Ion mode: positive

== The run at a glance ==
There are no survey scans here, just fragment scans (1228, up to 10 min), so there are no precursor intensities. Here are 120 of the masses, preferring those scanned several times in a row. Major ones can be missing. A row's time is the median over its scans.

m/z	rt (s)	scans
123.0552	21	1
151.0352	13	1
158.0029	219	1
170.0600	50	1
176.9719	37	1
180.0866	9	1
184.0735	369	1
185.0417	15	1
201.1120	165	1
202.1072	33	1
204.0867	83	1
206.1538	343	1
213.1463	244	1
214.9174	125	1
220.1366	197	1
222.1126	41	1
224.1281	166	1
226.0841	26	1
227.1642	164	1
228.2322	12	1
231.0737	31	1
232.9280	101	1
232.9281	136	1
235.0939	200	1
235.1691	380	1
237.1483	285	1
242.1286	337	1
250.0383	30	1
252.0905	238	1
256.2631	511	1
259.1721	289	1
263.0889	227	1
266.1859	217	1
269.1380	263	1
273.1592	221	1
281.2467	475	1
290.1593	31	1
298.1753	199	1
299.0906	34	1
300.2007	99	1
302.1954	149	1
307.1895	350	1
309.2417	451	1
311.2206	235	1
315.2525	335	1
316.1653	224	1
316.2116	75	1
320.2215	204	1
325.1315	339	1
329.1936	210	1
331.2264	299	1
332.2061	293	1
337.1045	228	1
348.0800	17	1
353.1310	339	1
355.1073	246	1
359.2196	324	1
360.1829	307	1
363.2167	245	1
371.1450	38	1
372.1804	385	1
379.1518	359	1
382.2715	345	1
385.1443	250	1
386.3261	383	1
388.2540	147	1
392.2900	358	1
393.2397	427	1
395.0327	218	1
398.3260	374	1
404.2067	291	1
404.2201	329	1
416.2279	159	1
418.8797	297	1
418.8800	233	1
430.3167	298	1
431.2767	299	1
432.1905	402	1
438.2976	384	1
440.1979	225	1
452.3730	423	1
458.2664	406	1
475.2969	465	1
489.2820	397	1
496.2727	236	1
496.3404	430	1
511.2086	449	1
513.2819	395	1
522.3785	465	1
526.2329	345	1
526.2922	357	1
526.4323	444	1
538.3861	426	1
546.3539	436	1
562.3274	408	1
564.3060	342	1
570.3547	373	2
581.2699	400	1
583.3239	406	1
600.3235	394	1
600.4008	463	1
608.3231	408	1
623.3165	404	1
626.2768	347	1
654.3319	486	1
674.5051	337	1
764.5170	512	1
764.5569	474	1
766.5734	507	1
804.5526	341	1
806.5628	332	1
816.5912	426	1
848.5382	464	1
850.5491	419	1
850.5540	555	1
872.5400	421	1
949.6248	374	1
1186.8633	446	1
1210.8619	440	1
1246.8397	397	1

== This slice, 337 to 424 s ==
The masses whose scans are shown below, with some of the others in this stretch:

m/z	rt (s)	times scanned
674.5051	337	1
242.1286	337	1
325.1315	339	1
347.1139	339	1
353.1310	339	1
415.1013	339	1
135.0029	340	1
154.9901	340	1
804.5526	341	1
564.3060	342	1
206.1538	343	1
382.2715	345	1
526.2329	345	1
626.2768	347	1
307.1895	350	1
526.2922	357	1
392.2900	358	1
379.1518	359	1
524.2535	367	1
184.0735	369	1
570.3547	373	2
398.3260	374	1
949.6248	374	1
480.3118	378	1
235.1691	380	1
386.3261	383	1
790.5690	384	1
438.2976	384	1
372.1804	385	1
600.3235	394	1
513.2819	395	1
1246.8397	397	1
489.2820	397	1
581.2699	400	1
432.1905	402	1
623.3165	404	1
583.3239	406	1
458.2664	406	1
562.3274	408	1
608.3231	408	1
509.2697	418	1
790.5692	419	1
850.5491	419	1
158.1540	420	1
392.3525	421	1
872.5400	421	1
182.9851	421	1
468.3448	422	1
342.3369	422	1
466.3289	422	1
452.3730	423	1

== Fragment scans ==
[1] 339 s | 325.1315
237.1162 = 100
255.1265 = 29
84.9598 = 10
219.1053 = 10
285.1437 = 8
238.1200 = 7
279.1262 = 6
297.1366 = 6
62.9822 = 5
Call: Probably not a sample metabolite as such: calcium adduct ion, CaC15H25O5+. (p = 0.61)

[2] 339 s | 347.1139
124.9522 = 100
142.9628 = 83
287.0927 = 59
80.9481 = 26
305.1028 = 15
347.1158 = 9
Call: Mass differences fit C2H2O to 305.1028, C2H4O2 to 287.0927.

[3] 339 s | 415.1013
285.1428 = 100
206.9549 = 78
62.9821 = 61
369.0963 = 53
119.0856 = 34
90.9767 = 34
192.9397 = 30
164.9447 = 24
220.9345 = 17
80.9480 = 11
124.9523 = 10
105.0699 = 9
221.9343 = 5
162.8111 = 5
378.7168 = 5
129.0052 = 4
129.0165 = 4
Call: Mass differences fit CH2O2 to 369.0963. Small ions: 119.0856 C9H11+, 105.0699 C8H9+.

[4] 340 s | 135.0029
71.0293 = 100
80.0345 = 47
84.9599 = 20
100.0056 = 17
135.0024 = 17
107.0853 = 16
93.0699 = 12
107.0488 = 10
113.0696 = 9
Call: No annotation.

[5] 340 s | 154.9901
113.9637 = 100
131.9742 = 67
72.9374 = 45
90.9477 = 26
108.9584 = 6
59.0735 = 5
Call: Reads as inorganic or metal-containing ion. (p = 0.80)

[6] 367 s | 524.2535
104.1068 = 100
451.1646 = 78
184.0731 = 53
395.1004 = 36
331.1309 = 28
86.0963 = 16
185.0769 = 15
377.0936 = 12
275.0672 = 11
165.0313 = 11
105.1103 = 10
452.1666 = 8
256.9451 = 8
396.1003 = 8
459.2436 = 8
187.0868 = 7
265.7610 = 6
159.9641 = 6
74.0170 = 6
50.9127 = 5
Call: Small ions: 104.1068 C5H14NO+, 86.0963 C5H12N+.

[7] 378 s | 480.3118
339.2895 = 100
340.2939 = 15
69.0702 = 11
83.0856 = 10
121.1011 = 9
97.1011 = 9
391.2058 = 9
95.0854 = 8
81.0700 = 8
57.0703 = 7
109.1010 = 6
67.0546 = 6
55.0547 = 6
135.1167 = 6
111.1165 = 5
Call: Ranked ion formulas (unconfirmed): C30H42NO4+ 0.16. Small ions: 135.1167 C10H15+, 121.1011 C9H13+, 111.1165 C8H15+, 109.1010 C8H13+, 97.1011 C7H13+, 95.0854 C7H11+, 83.0856 C6H11+, 81.0700 C6H9+, 69.0702 C5H9+, 67.0546 C5H7+, 57.0703 C4H9+, 55.0547 C4H7+.

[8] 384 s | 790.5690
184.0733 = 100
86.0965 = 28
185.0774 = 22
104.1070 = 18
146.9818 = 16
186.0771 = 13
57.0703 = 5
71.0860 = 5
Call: Ion formula probably C44H82NNaO7P+. (p = 0.56).
Peak formulas, by exact mass: m/z 57.0703 C4H9+; m/z 71.0860 C5H11+; m/z 86.0965 C5H12N+; m/z 104.1070 C5H14NO+; m/z 146.9818 C2H5NaO4P+

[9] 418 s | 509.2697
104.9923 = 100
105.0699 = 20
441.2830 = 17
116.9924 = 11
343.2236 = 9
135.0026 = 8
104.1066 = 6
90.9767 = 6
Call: Small ions: 105.0699 C8H9+, 104.1066 C5H14NO+.

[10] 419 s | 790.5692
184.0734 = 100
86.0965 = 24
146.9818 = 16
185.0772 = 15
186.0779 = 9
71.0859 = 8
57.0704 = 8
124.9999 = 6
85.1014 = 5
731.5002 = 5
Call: Ion formula probably C44H82NNaO7P+. (p = 0.56).
Peak formulas, by exact mass: m/z 57.0704 C4H9+; m/z 71.0859 C5H11+; m/z 85.1014 C6H13+; m/z 86.0965 C5H12N+; m/z 146.9818 C2H5NaO4P+; m/z 731.5002 C41H73NaO7P+ (loss of C3H9N)

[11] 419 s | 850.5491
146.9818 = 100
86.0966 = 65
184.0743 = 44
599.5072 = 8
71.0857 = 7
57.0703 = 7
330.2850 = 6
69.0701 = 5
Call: Small ions: 86.0966 C5H12N+, 71.0857 C5H11+, 69.0701 C5H9+, 57.0703 C4H9+.

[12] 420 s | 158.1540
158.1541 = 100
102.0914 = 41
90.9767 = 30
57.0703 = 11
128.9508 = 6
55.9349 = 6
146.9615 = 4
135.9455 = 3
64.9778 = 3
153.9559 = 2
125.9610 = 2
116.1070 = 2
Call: Likely formula C9H19NO ([M+H]+, ion C9H20NO+). (p = 0.86).
Structure candidates for C9H19NO [M+H]+, most likely first: 3-methyl-N-(2-methylpropyl)butanamide, CC(C)CNC(=O)CC(C)C 0.06; N-(2-methylpropyl)pentanamide, CCCCC(=O)NCC(C)C 0.06; N,N-dibutylformamide, CCCCN(C=O)CCCC 0.05; other 0.83
Peak formulas, by exact mass: m/z 57.0703 C4H9+; m/z 102.0914 C5H12NO+ (loss of C4H8); m/z 116.1070 C6H14NO+ (loss of C3H6); m/z 158.1541 precursor

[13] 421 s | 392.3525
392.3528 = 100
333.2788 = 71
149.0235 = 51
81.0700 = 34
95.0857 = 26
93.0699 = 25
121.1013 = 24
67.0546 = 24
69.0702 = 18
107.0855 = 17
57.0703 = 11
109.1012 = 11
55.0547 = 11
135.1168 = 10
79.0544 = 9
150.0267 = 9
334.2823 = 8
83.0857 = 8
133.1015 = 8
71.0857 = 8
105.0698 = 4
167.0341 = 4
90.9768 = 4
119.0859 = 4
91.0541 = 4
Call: Likely the lipid FA 20:3 ester of choline (C25H46NO2, [M]+). (p = 0.73).
Peak formulas, by exact mass: m/z 55.0547 C4H7+; m/z 57.0703 C4H9+; m/z 67.0546 C5H7+; m/z 69.0702 C5H9+; m/z 71.0857 C5H11+; m/z 79.0544 C6H7+; m/z 81.0700 C6H9+; m/z 83.0857 C6H11+; m/z 91.0541 C7H7+; m/z 93.0699 C7H9+; m/z 95.0857 C7H11+; m/z 105.0698 C8H9+; m/z 107.0855 C8H11+; m/z 109.1012 C8H13+; m/z 119.0859 C9H11+; m/z 121.1013 C9H13+; m/z 133.1015 C10H13+; m/z 135.1168 C10H15+; m/z 333.2788 C22H37O2+ (loss of C3H9N); m/z 392.3528 precursor

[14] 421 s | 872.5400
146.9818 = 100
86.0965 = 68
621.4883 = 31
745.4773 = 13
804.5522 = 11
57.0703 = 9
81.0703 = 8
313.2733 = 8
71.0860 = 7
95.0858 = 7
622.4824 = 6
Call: Small ions: 95.0858 C7H11+, 86.0965 C5H12N+, 81.0703 C6H9+, 71.0860 C5H11+, 57.0703 C4H9+.

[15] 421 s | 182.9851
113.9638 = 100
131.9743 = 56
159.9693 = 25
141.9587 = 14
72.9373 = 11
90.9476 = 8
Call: Reads as inorganic or metal-containing ion. (p = 0.80)

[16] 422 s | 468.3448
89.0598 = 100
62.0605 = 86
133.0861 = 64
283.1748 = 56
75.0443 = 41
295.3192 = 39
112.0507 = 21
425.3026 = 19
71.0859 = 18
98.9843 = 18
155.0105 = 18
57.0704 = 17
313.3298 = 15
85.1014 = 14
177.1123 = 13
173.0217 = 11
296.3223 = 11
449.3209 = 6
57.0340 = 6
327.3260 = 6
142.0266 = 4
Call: Tentatively the lipid LPE O-18:0 (C23H50NO6P, [M+H]+). (p = 0.58).
Peak formulas, by exact mass: m/z 57.0340 C3H5O+; m/z 57.0704 C4H9+; m/z 62.0605 C2H8NO+; m/z 71.0859 C5H11+; m/z 75.0443 C3H7O2+; m/z 85.1014 C6H13+; m/z 98.9843 H4O4P+; m/z 142.0266 C2H9NO4P+; m/z 155.0105 C3H8O5P+; m/z 173.0217 C3H10O6P+; m/z 327.3260 C21H43O2+; m/z 425.3026 C21H46O6P+ (loss of C2H5N)

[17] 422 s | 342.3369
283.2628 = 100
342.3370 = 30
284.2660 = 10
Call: [M]+ of C21H44NO2; a weak lead is hexadecanoylcholine, CCCCCCCCCCCCCCCC(=O)OCC[N+](C)(C)C or something close to it. (p = 0.53).
Peak formulas, by exact mass: m/z 283.2628 C18H35O2+ (loss of C3H9N); m/z 342.3370 precursor

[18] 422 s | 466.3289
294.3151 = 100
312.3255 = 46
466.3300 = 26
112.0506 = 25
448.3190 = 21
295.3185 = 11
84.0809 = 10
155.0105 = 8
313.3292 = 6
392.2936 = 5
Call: Likely the lipid LPE O-18:1 (C23H48NO6P, [M+H]+). (p = 0.79).
Peak formulas, by exact mass: m/z 84.0809 C5H10N+; m/z 155.0105 C3H8O5P+; m/z 294.3151 C20H40N+; m/z 312.3255 C20H42NO+; m/z 392.2936 C20H43NO4P+ (loss of C3H6O2); m/z 448.3190 C23H47NO5P+ (loss of H2O); m/z 466.3300 precursor

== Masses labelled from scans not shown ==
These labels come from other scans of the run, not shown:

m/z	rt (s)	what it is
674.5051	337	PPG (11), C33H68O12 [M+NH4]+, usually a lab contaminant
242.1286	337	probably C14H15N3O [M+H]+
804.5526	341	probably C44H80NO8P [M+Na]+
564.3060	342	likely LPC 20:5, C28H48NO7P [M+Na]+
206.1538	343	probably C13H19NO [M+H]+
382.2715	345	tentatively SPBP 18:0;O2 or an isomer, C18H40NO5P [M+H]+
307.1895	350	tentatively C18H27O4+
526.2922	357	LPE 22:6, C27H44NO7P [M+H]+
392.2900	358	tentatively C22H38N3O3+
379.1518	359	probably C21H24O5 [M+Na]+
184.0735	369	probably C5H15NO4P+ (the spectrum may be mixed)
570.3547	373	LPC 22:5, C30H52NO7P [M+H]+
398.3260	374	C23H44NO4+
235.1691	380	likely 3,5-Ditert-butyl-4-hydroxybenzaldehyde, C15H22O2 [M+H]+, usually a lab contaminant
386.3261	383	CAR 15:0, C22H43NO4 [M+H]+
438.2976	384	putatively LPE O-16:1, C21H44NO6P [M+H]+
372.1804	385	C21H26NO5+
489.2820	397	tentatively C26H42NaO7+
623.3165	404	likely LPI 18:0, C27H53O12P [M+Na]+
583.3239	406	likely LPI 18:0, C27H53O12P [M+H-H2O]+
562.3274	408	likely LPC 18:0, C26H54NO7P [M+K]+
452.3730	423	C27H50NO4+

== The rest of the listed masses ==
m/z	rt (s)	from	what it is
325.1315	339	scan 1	probably a calcium adduct ion
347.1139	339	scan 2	unknown
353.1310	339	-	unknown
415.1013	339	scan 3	unknown
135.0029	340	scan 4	unknown
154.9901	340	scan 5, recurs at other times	probably an inorganic or metal-containing ion (perhaps background, or a peak's tail)
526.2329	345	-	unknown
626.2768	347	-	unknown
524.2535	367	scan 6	unknown
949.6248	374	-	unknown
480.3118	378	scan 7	unknown
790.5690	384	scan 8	tentatively C44H82NNaO7P+
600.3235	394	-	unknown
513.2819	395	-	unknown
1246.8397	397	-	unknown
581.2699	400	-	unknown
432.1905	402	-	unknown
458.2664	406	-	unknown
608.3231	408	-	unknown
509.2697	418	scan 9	unknown
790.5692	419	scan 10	tentatively C44H82NNaO7P+
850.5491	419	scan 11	unknown
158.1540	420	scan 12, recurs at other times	probably C9H19NO [M+H]+ (perhaps background, or a peak's tail)
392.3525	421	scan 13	likely FA 20:3 ester of choline, C25H46NO2 [M]+
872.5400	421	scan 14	unknown
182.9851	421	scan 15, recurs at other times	probably an inorganic or metal-containing ion (perhaps background, or a peak's tail)
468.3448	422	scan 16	tentatively LPE O-18:0, C23H50NO6P [M+H]+
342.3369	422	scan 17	tentatively hexadecanoylcholine or an isomer, C21H44NO2 [M]+
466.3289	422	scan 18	likely LPE O-18:1, C23H48NO6P [M+H]+